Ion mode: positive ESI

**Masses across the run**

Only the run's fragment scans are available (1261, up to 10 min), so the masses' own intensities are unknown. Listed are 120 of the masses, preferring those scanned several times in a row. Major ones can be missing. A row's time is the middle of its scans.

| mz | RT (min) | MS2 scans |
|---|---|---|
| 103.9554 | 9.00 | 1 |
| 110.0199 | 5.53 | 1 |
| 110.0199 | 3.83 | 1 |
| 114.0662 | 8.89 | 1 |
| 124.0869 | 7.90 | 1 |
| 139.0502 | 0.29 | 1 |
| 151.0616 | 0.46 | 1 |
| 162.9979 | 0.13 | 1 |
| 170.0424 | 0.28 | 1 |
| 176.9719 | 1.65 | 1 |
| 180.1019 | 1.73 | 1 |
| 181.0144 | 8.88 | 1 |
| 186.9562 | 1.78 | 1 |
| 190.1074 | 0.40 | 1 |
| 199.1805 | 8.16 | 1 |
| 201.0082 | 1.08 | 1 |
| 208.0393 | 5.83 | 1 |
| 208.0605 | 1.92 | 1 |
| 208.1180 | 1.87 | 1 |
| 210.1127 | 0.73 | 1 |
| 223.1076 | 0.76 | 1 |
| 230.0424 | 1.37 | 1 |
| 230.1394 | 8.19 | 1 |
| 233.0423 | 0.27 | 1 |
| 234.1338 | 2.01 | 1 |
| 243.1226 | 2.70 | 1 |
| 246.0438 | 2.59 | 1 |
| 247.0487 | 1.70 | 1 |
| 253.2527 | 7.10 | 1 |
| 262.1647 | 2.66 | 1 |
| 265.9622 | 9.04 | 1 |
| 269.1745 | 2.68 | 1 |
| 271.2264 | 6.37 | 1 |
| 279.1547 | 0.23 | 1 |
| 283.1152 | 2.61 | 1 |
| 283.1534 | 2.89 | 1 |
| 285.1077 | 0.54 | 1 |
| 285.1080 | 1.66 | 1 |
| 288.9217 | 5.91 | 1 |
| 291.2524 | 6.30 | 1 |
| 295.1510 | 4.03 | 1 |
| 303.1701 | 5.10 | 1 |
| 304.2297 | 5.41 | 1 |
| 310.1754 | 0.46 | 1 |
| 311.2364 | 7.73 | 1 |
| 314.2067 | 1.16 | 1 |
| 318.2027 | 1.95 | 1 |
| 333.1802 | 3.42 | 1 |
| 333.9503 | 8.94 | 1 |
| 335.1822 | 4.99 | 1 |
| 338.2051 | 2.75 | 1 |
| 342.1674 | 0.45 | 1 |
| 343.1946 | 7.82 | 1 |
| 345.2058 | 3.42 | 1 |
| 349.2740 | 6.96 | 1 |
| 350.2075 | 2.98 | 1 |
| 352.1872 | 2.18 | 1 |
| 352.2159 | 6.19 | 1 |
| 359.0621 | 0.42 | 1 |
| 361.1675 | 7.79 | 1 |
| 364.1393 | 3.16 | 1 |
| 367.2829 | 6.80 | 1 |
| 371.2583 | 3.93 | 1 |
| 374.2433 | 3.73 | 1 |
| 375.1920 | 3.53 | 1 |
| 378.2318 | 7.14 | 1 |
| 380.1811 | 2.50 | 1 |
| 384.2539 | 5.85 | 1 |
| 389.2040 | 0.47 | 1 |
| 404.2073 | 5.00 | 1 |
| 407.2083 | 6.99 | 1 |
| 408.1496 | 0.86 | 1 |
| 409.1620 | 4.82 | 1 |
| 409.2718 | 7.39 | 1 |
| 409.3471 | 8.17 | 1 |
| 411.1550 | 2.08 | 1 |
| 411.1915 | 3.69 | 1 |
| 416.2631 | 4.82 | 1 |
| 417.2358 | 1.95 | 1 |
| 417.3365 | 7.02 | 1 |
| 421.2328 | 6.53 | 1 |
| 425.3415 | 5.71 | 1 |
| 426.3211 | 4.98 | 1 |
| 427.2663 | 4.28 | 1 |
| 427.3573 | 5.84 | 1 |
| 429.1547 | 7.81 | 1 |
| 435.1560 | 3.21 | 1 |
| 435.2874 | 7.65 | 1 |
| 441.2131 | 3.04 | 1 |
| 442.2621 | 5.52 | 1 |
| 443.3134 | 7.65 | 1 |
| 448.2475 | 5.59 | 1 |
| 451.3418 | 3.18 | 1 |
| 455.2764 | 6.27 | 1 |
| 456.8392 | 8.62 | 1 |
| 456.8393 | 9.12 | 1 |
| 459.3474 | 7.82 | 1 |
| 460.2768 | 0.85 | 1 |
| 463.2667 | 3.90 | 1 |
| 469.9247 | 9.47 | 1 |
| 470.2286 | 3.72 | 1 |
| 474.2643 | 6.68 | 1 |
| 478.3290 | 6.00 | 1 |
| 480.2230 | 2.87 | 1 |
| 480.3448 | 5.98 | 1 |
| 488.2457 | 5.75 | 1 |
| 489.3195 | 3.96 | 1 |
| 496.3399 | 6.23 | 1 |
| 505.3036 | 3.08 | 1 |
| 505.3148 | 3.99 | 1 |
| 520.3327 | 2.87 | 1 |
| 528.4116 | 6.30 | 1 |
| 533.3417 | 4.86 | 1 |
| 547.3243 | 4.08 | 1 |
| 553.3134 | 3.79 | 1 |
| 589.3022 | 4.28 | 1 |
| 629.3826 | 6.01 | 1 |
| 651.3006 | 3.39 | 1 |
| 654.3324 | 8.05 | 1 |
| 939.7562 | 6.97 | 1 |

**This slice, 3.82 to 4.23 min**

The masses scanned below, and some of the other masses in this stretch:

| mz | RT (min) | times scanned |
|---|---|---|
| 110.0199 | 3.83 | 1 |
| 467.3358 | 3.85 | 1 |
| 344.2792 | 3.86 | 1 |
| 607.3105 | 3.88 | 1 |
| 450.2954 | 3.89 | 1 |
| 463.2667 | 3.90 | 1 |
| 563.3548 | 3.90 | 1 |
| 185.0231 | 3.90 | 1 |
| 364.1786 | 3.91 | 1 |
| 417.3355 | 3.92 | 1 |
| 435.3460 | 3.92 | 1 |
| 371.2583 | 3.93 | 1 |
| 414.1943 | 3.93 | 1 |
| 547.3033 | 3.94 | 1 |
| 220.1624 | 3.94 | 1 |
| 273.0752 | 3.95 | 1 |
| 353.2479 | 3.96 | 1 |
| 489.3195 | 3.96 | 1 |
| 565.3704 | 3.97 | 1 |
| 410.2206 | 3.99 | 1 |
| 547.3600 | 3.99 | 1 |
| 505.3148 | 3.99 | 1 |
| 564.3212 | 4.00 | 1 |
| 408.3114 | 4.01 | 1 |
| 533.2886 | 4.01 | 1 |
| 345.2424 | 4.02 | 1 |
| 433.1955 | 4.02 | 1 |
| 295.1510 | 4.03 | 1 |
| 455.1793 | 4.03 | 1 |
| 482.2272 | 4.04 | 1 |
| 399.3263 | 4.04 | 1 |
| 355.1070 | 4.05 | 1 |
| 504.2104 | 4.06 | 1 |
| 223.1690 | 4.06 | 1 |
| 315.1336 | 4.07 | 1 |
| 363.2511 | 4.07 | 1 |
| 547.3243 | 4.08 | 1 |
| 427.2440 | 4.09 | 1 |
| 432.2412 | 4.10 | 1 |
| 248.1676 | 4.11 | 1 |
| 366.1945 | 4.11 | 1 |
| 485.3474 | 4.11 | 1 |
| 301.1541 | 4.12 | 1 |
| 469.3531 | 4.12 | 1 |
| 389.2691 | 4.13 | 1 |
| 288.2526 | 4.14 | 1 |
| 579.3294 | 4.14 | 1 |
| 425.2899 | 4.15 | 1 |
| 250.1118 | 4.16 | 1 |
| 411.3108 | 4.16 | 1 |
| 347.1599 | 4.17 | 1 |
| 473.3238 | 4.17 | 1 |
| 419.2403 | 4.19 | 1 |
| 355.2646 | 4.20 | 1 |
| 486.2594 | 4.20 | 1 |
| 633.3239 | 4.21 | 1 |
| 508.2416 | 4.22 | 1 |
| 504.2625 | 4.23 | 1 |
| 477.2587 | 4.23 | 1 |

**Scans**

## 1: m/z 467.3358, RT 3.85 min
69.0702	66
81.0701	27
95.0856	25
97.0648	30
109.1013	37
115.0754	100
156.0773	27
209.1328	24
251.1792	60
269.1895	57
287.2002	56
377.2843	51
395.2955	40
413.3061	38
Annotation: C27H47O6+; most likely C27H46O6 as [M+H]+. No structure assigned. Class: Steroids and steroid derivatives.
Annotated peaks: 69.0702 C5H9+ | 81.0701 C6H9+ | 95.0856 C7H11+ | 97.0648 C6H9O+ | 109.1013 C8H13+ | 115.0754 C6H11O2+ | 209.1328 C16H17+ | 251.1792 C19H23+ | 377.2843 C27H37O+ | 395.2955 C27H39O2+ | 413.3061 C27H41O3+ (loss of 3 H2O)
Chance of each structure for C27H46O6 [M+H]+: CC(C(O)CCC(C)(O)CO)C1C(O)CC2C3CC=C4CC(O)CCC4(C)C3C(O)CC21C (in silico): 0.10 | CC(C)(O)CCC(O)C(C)(O)C1CCC2=C3CC(O)C4CC(O)C(O)CC4(C)C3CCC21C: 0.07 | other: 0.83

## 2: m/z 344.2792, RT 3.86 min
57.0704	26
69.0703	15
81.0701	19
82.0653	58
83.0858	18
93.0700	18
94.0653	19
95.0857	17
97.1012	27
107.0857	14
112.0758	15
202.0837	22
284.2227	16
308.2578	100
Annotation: Composition C19H38NO4+; not identified further.
Annotated peaks: 57.0704 C4H9+ | 69.0703 C5H9+ | 81.0701 C6H9+ | 82.0653 C5H8N+ | 83.0858 C6H11+ | 93.0700 C7H9+ | 94.0653 C6H8N+ | 95.0857 C7H11+ | 97.1012 C7H13+ | 107.0857 C8H11+ | 112.0758 C6H10NO+ | 284.2227 C16H30NO3+ (loss of C3H8O) | 308.2578 C19H34NO2+ (loss of 2 H2O)

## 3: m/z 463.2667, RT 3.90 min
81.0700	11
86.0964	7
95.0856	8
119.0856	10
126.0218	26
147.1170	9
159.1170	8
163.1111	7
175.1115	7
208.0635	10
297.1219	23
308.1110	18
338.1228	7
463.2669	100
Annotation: By mass alone: 159.1170 C12H15+, 147.1170 C11H15+, 119.0856 C9H11+, 95.0856 C7H11+, 86.0964 C5H12N+, 81.0700 C6H9+.

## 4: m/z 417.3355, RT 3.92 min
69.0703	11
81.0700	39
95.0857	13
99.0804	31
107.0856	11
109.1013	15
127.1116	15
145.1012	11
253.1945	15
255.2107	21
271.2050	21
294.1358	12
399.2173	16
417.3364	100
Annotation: Composition C27H45O3+; not identified further. Class: Steroids and steroid derivatives.
Annotated peaks: 69.0703 C5H9+ | 81.0700 C6H9+ | 95.0857 C7H11+ | 99.0804 C6H11O+ | 107.0856 C8H11+ | 109.1013 C8H13+ | 127.1116 C8H15O+ | 145.1012 C11H13+ | 255.2107 C19H27+ (loss of C8H18O3) | 271.2050 C19H27O+ (loss of C8H18O2) | 417.3364 C27H45O3+ precursor

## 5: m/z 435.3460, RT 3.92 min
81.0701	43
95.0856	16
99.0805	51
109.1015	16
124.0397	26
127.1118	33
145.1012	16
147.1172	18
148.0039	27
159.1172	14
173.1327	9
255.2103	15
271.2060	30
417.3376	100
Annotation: Composition C27H47O4+; not identified further. Class: Steroids and steroid derivatives.
Annotated peaks: 81.0701 C6H9+ | 95.0856 C7H11+ | 99.0805 C6H11O+ | 109.1015 C8H13+ | 127.1118 C8H15O+ | 145.1012 C11H13+ | 147.1172 C11H15+ | 159.1172 C12H15+ | 173.1327 C13H17+ | 417.3376 C27H45O3+ (loss of H2O)

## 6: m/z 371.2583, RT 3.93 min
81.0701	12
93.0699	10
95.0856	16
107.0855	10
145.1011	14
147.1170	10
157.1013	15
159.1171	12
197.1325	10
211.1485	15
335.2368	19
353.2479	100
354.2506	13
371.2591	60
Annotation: Composition C24H35O3+; not identified further. Class: Steroids and steroid derivatives.
Annotated peaks: 81.0701 C6H9+ | 93.0699 C7H9+ | 95.0856 C7H11+ | 107.0855 C8H11+ | 145.1011 C11H13+ | 147.1170 C11H15+ | 157.1013 C12H13+ | 159.1171 C12H15+ | 197.1325 C15H17+ (loss of C9H18O3) | 211.1485 C16H19+ (loss of C8H16O3) | 335.2368 C24H31O+ (loss of 2 H2O) | 353.2479 C24H33O2+ (loss of H2O) | 371.2591 C24H35O3+ precursor

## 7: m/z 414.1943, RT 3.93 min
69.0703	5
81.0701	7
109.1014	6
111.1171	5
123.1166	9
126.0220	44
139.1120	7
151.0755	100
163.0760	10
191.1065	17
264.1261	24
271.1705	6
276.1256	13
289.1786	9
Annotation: C20H32NO6S+; most likely C20H31NO6S as [M+H]+. No structure assigned. Class: Benzopyrans.
Annotated peaks: 69.0703 C5H9+ | 81.0701 C6H9+ | 109.1014 C8H13+ | 111.1171 C8H15+ | 123.1166 C9H15+ | 126.0220 C2H8NO3S+ | 139.1120 C9H15O+ | 151.0755 C9H11O2+ | 163.0760 C10H11O2+ | 191.1065 C12H15O2+ | 264.1261 C11H22NO4S+ (loss of C9H10O2) | 271.1705 C18H23O2+ | 276.1256 C12H22NO4S+ (loss of C8H10O2) | 289.1786 C18H25O3+ (loss of C2H7NO3S)
Chance of each structure for C20H31NO6S [M+H]+: Cc1c(O)cc2c(c1C)OC(C)(CCCC(C)C(=O)NCCS(=O)(=O)O)CC2 (in silico): 0.21 | other: 0.79

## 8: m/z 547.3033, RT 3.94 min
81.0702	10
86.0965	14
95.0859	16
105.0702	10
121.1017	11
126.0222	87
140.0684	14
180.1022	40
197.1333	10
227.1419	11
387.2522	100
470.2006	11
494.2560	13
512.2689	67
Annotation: Ion formula probably C26H47N2O8S+.
Annotated peaks: 81.0702 C6H9+ | 86.0965 C5H12N+ | 95.0859 C7H11+ | 105.0702 C8H9+ | 121.1017 C9H13+ | 126.0222 C2H8NO3S+ | 180.1022 C10H14NO2+ | 197.1333 C15H17+ | 387.2522 C24H35O4+ | 494.2560 C26H40NO6S+ (loss of 2 H2O + NH3) | 512.2689 C26H42NO7S+ (loss of H2O + NH3)

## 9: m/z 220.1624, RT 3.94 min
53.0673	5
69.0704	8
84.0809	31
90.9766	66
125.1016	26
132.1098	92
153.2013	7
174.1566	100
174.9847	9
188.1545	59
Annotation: Mass differences fit CH2O2 to 174.1566.

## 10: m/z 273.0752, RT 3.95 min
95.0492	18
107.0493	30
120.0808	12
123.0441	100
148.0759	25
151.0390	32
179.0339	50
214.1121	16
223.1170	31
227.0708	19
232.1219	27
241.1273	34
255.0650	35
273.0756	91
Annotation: Tentative formulas, best first: C15H13O5+, score 0.94. Top candidate: [M+H]+ of C15H12O5. If C15H13O5+: assigned product ions: 255.0650 C15H11O4+, 227.0708 C14H11O3+, 179.0339 C9H7O4+, 151.0390 C8H7O3+, 123.0441 C7H7O2+, 107.0493 C7H7O+, 95.0492 C6H7O+. Mass differences fit H2O to 255.0650, CH2O2 to 227.0708.

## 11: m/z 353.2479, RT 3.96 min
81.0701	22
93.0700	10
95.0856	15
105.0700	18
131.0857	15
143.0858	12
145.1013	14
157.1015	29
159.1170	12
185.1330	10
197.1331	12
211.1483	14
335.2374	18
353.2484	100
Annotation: Composition C24H33O2+; not identified further.
Annotated peaks: 81.0701 C6H9+ | 93.0700 C7H9+ | 95.0856 C7H11+ | 105.0700 C8H9+ | 131.0857 C10H11+ | 143.0858 C11H11+ | 145.1013 C11H13+ | 157.1015 C12H13+ (loss of C12H20O2) | 159.1170 C12H15+ (loss of C12H18O2) | 185.1330 C14H17+ (loss of C10H16O2) | 197.1331 C15H17+ (loss of C9H16O2) | 211.1483 C16H19+ (loss of C8H14O2) | 335.2374 C24H31O+ (loss of H2O) | 353.2484 C24H33O2+ precursor

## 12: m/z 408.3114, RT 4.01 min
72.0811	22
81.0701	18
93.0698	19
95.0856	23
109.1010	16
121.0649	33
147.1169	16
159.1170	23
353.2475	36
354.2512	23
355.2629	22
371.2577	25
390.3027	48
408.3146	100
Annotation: By mass alone: 159.1170 C12H15+, 147.1169 C11H15+, 121.0649 C8H9O+, 109.1010 C8H13+, 95.0856 C7H11+, 93.0698 C7H9+, 81.0701 C6H9+, 72.0811 C4H10N+.

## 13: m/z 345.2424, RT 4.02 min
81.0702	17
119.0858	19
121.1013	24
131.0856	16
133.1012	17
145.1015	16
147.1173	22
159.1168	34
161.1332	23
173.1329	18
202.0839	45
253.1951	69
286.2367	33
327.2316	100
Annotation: Composition C22H33O3+; not identified further.
Annotated peaks: 81.0702 C6H9+ | 119.0858 C9H11+ | 121.1013 C9H13+ | 131.0856 C10H11+ | 133.1012 C10H13+ | 145.1015 C11H13+ | 147.1173 C11H15+ (loss of C11H18O3) | 159.1168 C12H15+ (loss of C10H18O3) | 161.1332 C12H17+ (loss of C10H16O3) | 173.1329 C13H17+ (loss of C9H16O3) | 253.1951 C19H25+ (loss of C3H8O3) | 327.2316 C22H31O2+ (loss of H2O)
Chance of each structure: Dinorhyocholic acid, CC(C(=O)O)C1CCC2C3C(O)C(O)C4CC(O)CCC4(C)C3CCC12C as [M+H-2H2O]+: 0.17 | CC1C(=O)OC2CC3C4CCC5CC6OC6CC5(C)C4CCC3(C)C21 as [M+H]+: 0.09 | CC1C(=O)OC2CC3C4CCC5CC(O)C(O)CC5(C)C4CCC3(C)C21 as [M+H-H2O]+: 0.07 | CC(C(=O)O)C1CCC2C3CC(=O)C45CC4CCC5(C)C3CCC12C as [M+H]+: 0.04 | CC1C(=O)OC2CC3C4CCC5CC(=O)CCC5(C)C4CCC3(C)C21 as [M+H]+: 0.04 | other: 0.59

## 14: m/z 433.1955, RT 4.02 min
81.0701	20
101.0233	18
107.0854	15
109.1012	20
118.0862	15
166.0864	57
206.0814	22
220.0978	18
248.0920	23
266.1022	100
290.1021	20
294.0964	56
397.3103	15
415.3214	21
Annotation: Composition C22H29N2O7+; not identified further.
Annotated peaks: 81.0701 C6H9+ | 101.0233 C4H5O3+ | 107.0854 C8H11+ | 109.1012 C8H13+ | 118.0862 C5H12NO2+ | 166.0864 C9H12NO2+ | 206.0814 C11H12NO3+ | 220.0978 C12H14NO3+ | 248.0920 C13H14NO4+ (loss of C9H15NO3) | 266.1022 C13H16NO5+ (loss of C9H13NO2) | 290.1021 C15H16NO5+ (loss of C7H13NO2) | 294.0964 C14H16NO6+ (loss of C8H13NO)

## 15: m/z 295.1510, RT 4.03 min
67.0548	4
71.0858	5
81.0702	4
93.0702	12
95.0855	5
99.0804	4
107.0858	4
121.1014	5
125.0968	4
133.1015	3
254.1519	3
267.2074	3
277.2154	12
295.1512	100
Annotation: Ion formula probably C14H24NaO5+. This ion alone may not settle the call.
Annotated peaks: 67.0548 C5H7+ | 71.0858 C5H11+ | 81.0702 C6H9+ | 93.0702 C7H9+ | 95.0855 C7H11+ | 99.0804 C6H11O+ (loss of C8H13NaO4) | 107.0858 C8H11+ (loss of C6H13NaO5) | 121.1014 C9H13+ (loss of C5H11NaO5) | 125.0968 C8H13O+ (loss of C6H11NaO4) | 133.1015 C10H13+ | 254.1519 C14H22O4+• | 295.1512 C14H24NaO5+ precursor

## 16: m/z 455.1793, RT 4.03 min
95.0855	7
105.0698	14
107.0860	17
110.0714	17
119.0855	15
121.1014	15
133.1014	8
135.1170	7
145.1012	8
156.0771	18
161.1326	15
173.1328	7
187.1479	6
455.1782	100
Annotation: By mass alone: 173.1328 C13H17+, 161.1326 C12H17+, 145.1012 C11H13+, 135.1170 C10H15+, 133.1014 C10H13+, 121.1014 C9H13+, 119.0855 C9H11+, 110.0714 C5H8N3+, 107.0860 C8H11+, 105.0698 C8H9+, 95.0855 C7H11+.

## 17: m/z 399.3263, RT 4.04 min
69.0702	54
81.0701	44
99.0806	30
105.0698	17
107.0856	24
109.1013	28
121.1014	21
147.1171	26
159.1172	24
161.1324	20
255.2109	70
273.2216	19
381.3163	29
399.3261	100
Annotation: Formula only (level 4): ion C27H43O2+; adduct uncertain.
Annotated peaks: 69.0702 C5H9+ | 81.0701 C6H9+ | 99.0806 C6H11O+ | 105.0698 C8H9+ | 107.0856 C8H11+ | 109.1013 C8H13+ | 121.1014 C9H13+ | 147.1171 C11H15+ | 159.1172 C12H15+ | 161.1324 C12H17+ | 255.2109 C19H27+ (loss of C8H16O2) | 273.2216 C19H29O+ (loss of C8H14O) | 381.3163 C27H41O+ (loss of H2O) | 399.3261 C27H43O2+ precursor

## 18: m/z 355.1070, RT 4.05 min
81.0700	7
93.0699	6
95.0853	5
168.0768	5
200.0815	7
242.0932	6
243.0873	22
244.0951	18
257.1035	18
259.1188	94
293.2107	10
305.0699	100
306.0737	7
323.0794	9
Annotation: C14H19N4O5S+; most likely C14H18N4O5S as [M+H]+. No structure assigned.
Annotated peaks: 81.0700 C6H9+ | 93.0699 C7H9+ | 95.0853 C7H11+ | 168.0768 C7H10N3O2+ (loss of C7H9NO3S) | 200.0815 C11H10N3O+ (loss of C3H9NO4S) | 242.0932 C13H12N3O2+ | 243.0873 C12H11N4O2+ | 244.0951 C12H12N4O2+• | 257.1035 C13H13N4O2+ | 259.1188 C13H15N4O2+ (loss of CH4O3S) | 305.0699 C13H13N4O3S+

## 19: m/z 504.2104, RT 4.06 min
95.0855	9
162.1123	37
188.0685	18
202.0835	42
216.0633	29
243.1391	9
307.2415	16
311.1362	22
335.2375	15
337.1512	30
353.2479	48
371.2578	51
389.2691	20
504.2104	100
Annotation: C26H31N3NaO6+; most likely C26H31N3O6 as [M+Na]+. No structure assigned. Class: Tetrapyrroles and derivatives. This ion alone may not settle the call.
Annotated peaks: 95.0855 C7H11+ | 162.1123 C7H16NO3+ | 188.0685 C9H11NNaO2+ | 202.0835 C10H13NNaO2+ | 216.0633 C10H11NNaO3+ | 243.1391 C16H19O2+ | 307.2415 C23H31+ (loss of C3N3NaO6) | 311.1362 C16H20N2NaO3+ (loss of C10H11NO3) | 335.2375 C24H31O+ (loss of C2N3NaO5) | 337.1512 C18H22N2NaO3+ (loss of C8H9NO3) | 504.2104 C26H31N3NaO6+ precursor

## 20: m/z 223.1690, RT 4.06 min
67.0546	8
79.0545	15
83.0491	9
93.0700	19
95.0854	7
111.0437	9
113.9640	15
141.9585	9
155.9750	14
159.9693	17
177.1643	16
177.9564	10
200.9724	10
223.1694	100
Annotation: Composition C14H23O2+; not identified further. A better scan would help confirm this.
Annotated peaks: 67.0546 C5H7+ (loss of C9H16O2) | 79.0545 C6H7+ (loss of C8H16O2) | 83.0491 C5H7O+ (loss of C9H16O) | 93.0700 C7H9+ (loss of C7H14O2) | 95.0854 C7H11+ (loss of C7H12O2) | 111.0437 C6H7O2+ (loss of C8H16) | 177.1643 C13H21+ (loss of CH2O2) | 223.1694 C14H23O2+ precursor

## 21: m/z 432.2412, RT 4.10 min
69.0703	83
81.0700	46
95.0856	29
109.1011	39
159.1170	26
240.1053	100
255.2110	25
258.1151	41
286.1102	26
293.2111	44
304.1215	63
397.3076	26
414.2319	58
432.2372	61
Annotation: Tentative formulas, best first: C21H38NO6S+, score 0.89. Top candidate: [M+H]+ of C21H37NO6S. If C21H38NO6S+: fragment formulas: 414.2319 C21H36NO5S+, 304.1215 C13H22NO5S+, 293.2111 C18H29O3+, 286.1102 C13H20NO4S+, 258.1151 C12H20NO3S+, 255.2110 C19H27+, 240.1053 C12H18NO2S+, 159.1170 C12H15+, 109.1011 C8H13+, 95.0856 C7H11+, 81.0700 C6H9+, 69.0703 C5H9+. Mass differences fit H2O to 414.2319.

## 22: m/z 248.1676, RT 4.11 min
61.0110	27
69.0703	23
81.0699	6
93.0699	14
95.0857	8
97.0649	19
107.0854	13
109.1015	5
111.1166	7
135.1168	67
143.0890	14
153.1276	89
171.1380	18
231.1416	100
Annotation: Composition C12H26NO2S+; not identified further.
Annotated peaks: 61.0110 C2H5S+ (loss of C10H21NO2) | 69.0703 C5H9+ (loss of C7H17NO2S) | 81.0699 C6H9+ | 93.0699 C7H9+ | 95.0857 C7H11+ | 97.0649 C6H9O+ | 107.0854 C8H11+ | 109.1015 C8H13+ | 111.1166 C8H15+ (loss of C4H11NO2S) | 135.1168 C10H15+ | 143.0890 C8H15S+ (loss of C4H11NO2) | 153.1276 C10H17O+ | 171.1380 C10H19O2+ (loss of C2H7NS) | 231.1416 C12H23O2S+ (loss of NH3)

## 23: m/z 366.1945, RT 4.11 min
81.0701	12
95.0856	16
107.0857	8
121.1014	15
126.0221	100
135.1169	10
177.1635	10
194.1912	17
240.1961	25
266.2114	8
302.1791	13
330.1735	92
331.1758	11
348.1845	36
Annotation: C16H32NO6S+; most likely C16H31NO6S as [M+H]+. No structure assigned.
Annotated peaks: 81.0701 C6H9+ | 95.0856 C7H11+ | 107.0857 C8H11+ | 121.1014 C9H13+ | 126.0221 C2H8NO3S+ | 135.1169 C10H15+ | 177.1635 C13H21+ | 194.1912 C13H24N+ (loss of C3H8O6S) | 240.1961 C14H26NO2+ (loss of C2H6O4S) | 266.2114 C16H28NO2+ | 302.1791 C15H28NO3S+ (loss of CH2O2 + H2O) | 330.1735 C16H28NO4S+ (loss of 2 H2O) | 348.1845 C16H30NO5S+ (loss of H2O)
Chance of each structure for C16H31NO6S [M+H]+: O=C(O)CCCCCCCCCCCCC(=O)NCCS(=O)(=O)O (in silico): 0.18 | other: 0.82

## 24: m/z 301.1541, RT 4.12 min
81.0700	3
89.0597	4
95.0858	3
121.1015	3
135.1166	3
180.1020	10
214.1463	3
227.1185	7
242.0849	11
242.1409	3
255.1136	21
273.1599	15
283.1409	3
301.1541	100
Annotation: Composition C17H21N2O3+; not identified further. This ion alone may not settle the call.
Annotated peaks: 81.0700 C6H9+ | 95.0858 C7H11+ | 121.1015 C9H13+ (loss of C8H8N2O3) | 135.1166 C10H15+ (loss of C7H6N2O3) | 180.1020 C10H14NO2+ (loss of C7H7NO) | 214.1463 C14H18N2+• | 227.1185 C14H15N2O+ (loss of C3H6O2) | 242.1409 C15H18N2O+• | 255.1136 C15H15N2O2+ (loss of C2H6O) | 273.1599 C16H21N2O2+ (loss of CO) | 301.1541 C17H21N2O3+ precursor

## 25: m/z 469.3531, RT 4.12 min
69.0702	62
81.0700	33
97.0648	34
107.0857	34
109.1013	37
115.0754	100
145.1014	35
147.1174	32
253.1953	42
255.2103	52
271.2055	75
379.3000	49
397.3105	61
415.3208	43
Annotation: C27H49O6+; most likely C27H48O6 as [M+H]+. No structure assigned. Class: Steroids and steroid derivatives.
Annotated peaks: 69.0702 C5H9+ | 81.0700 C6H9+ | 97.0648 C6H9O+ | 107.0857 C8H11+ | 109.1013 C8H13+ | 115.0754 C6H11O2+ | 145.1014 C11H13+ | 147.1174 C11H15+ | 253.1953 C19H25+ | 255.2103 C19H27+ | 379.3000 C27H39O+ | 397.3105 C27H41O2+ | 415.3208 C27H43O3+ (loss of 3 H2O)

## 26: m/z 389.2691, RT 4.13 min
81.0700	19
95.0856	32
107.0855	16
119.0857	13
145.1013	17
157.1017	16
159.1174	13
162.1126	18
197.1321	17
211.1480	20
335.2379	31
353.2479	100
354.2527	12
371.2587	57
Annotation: Composition C24H37O4+; not identified further. Class: Steroids and steroid derivatives.
Annotated peaks: 81.0700 C6H9+ | 95.0856 C7H11+ | 107.0855 C8H11+ | 119.0857 C9H11+ | 145.1013 C11H13+ | 157.1017 C12H13+ | 159.1174 C12H15+ | 197.1321 C15H17+ (loss of C9H20O4) | 211.1480 C16H19+ (loss of C8H18O4) | 335.2379 C24H31O+ (loss of 3 H2O) | 353.2479 C24H33O2+ (loss of 2 H2O) | 371.2587 C24H35O3+ (loss of H2O)

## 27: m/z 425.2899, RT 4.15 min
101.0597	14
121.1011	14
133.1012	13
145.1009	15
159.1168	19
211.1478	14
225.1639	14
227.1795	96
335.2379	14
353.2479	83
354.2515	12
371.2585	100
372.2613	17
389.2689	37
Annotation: C24H41O6+; most likely C24H40O6 as [M+H]+. No structure assigned. Class: Steroids and steroid derivatives.
Annotated peaks: 101.0597 C5H9O2+ | 121.1011 C9H13+ | 133.1012 C10H13+ | 145.1009 C11H13+ | 159.1168 C12H15+ | 211.1478 C16H19+ | 225.1639 C17H21+ | 227.1795 C17H23+ | 335.2379 C24H31O+ | 353.2479 C24H33O2+ | 371.2585 C24H35O3+ (loss of 3 H2O) | 389.2689 C24H37O4+ (loss of 2 H2O)
Chance of each structure for C24H40O6 [M+H]+: CC(CCC(=O)O)C1CCC2C3C(O)C(O)C4CC(O)CCC4(C)C3CC(O)C12C: 0.17 | CC(CCC(=O)O)C1(O)CCC2C3C(O)CC4CC(O)CCC4(C)C3CC(O)C21C: 0.12 | CC(CCC(=O)O)C1C(O)CC2C3C(O)CC4CC(O)CCC4(C)C3CC(O)C21C: 0.08 | 1beta-Hydroxycholic acid, CC(CCC(=O)O)C1CCC2C3C(O)CC4CC(O)CC(O)C4(C)C3CC(O)C12C: 0.08 | other: 0.55

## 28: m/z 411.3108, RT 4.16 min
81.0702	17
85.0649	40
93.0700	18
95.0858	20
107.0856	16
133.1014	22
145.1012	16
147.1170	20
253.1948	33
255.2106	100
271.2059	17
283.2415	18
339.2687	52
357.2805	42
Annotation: C24H43O5+; most likely C24H42O5 as [M+H]+. No structure assigned. Class: Steroids and steroid derivatives.
Annotated peaks: 81.0702 C6H9+ | 85.0649 C5H9O+ | 93.0700 C7H9+ | 95.0858 C7H11+ | 107.0856 C8H11+ | 133.1014 C10H13+ | 145.1012 C11H13+ | 147.1170 C11H15+ | 283.2415 C21H31+ | 339.2687 C24H35O+ | 357.2805 C24H37O2+ (loss of 3 H2O)

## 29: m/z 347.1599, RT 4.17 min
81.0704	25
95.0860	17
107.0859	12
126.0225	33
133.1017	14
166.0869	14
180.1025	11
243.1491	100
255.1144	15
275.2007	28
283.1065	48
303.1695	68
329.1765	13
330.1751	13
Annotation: C18H23N2O5+; most likely C18H22N2O5 as [M+H]+. No structure assigned.
Annotated peaks: 81.0704 C6H9+ | 95.0860 C7H11+ | 107.0859 C8H11+ | 133.1017 C10H13+ | 166.0869 C9H12NO2+ (loss of C9H11NO3) | 180.1025 C10H14NO2+ (loss of C8H9NO3) | 243.1491 C15H19N2O+ (loss of C3H4O4) | 303.1695 C17H23N2O3+ (loss of CO2)

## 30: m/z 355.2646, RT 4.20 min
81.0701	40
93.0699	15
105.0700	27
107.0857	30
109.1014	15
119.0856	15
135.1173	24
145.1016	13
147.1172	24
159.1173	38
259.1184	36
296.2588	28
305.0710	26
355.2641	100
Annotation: Ion formula probably C24H35O2+.
Annotated peaks: 81.0701 C6H9+ | 93.0699 C7H9+ | 105.0700 C8H9+ | 107.0857 C8H11+ | 109.1014 C8H13+ | 119.0856 C9H11+ | 135.1173 C10H15+ | 145.1016 C11H13+ | 147.1172 C11H15+ | 159.1173 C12H15+ (loss of C12H20O2) | 355.2641 C24H35O2+ precursor

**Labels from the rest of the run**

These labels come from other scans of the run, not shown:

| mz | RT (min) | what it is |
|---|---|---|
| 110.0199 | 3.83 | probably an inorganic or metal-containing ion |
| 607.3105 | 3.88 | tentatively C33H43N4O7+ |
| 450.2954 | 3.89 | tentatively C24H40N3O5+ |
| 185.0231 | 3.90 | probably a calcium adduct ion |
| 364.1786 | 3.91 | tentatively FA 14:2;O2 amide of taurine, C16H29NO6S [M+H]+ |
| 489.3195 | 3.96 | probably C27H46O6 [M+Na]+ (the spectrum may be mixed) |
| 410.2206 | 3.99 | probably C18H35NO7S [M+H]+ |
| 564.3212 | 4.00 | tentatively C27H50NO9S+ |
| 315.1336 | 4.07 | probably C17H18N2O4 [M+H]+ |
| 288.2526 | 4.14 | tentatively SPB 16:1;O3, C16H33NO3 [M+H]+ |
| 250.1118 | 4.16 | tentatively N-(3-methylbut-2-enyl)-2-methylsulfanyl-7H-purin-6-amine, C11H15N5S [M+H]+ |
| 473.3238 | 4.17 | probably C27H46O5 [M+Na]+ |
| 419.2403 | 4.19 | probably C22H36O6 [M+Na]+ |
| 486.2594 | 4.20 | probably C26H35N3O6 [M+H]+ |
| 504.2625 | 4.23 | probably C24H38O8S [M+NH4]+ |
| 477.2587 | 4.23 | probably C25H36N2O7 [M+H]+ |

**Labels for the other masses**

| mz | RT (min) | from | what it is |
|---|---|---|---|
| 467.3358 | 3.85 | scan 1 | probably C27H46O6 [M+H]+ |
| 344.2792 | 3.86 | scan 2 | C19H38NO4+ |
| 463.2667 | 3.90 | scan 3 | unlabelled |
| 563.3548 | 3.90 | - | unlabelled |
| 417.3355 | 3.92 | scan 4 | C27H45O3+ |
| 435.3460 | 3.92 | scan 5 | C27H47O4+ |
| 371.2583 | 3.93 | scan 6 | C24H35O3+ |
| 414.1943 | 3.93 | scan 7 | probably C20H31NO6S [M+H]+ |
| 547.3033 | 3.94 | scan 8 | tentatively C26H47N2O8S+ |
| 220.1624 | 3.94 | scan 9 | unlabelled |
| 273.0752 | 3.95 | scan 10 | unlabelled |
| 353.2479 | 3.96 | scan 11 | C24H33O2+ |
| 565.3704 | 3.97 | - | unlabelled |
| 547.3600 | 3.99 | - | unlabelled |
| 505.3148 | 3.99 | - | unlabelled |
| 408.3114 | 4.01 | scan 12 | unlabelled |
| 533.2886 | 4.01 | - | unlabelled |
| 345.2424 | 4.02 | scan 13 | C22H33O3+ |
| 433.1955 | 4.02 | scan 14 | C22H29N2O7+ |
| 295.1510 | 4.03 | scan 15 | tentatively C14H24NaO5+ |
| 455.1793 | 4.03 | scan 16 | unlabelled |
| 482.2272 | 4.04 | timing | probably [M+H]+ of the molecule that gives 504.2104 (C26H31N3O6) |
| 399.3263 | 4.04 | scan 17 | C27H43O2+ |
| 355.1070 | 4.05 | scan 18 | probably C14H18N4O5S [M+H]+ |
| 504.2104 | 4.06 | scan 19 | probably C26H31N3O6 [M+Na]+ |
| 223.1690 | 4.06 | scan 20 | probably C14H23O2+ |
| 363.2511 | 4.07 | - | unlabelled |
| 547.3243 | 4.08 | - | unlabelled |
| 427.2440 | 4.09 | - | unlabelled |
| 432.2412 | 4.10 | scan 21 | unlabelled |
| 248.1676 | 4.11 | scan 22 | C12H26NO2S+ |
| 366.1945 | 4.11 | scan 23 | probably C16H31NO6S [M+H]+ |
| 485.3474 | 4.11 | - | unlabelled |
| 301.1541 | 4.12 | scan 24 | probably C17H21N2O3+ |
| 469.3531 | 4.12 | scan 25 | probably C27H48O6 [M+H]+ |
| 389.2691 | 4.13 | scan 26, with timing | probably [M+H-2H2O]+ of the molecule that gives 425.2899 (C24H40O6) |
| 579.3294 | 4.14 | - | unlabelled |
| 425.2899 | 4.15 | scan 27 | probably C24H40O6 [M+H]+ |
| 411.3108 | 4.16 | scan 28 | probably C24H42O5 [M+H]+ |
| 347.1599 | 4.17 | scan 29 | probably C18H22N2O5 [M+H]+ |
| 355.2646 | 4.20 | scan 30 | tentatively C24H35O2+ |
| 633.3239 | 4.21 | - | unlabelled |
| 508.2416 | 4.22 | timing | probably [M+Na]+ of the molecule that gives 486.2594 (C26H35N3O6) |

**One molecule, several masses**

- At 4.06 min, 2 masses probably come from one molecule, C26H31N3O6: 504.2104 [M+Na]+ and 482.2272 [M+H]+.
- At 4.15 min, 2 masses probably come from one molecule, C24H40O6: 425.2899 [M+H]+ and 389.2691 [M+H-2H2O]+.
- At 4.20 min, 2 masses probably come from one molecule, C26H35N3O6: 486.2594 [M+H]+ and 508.2416 [M+Na]+.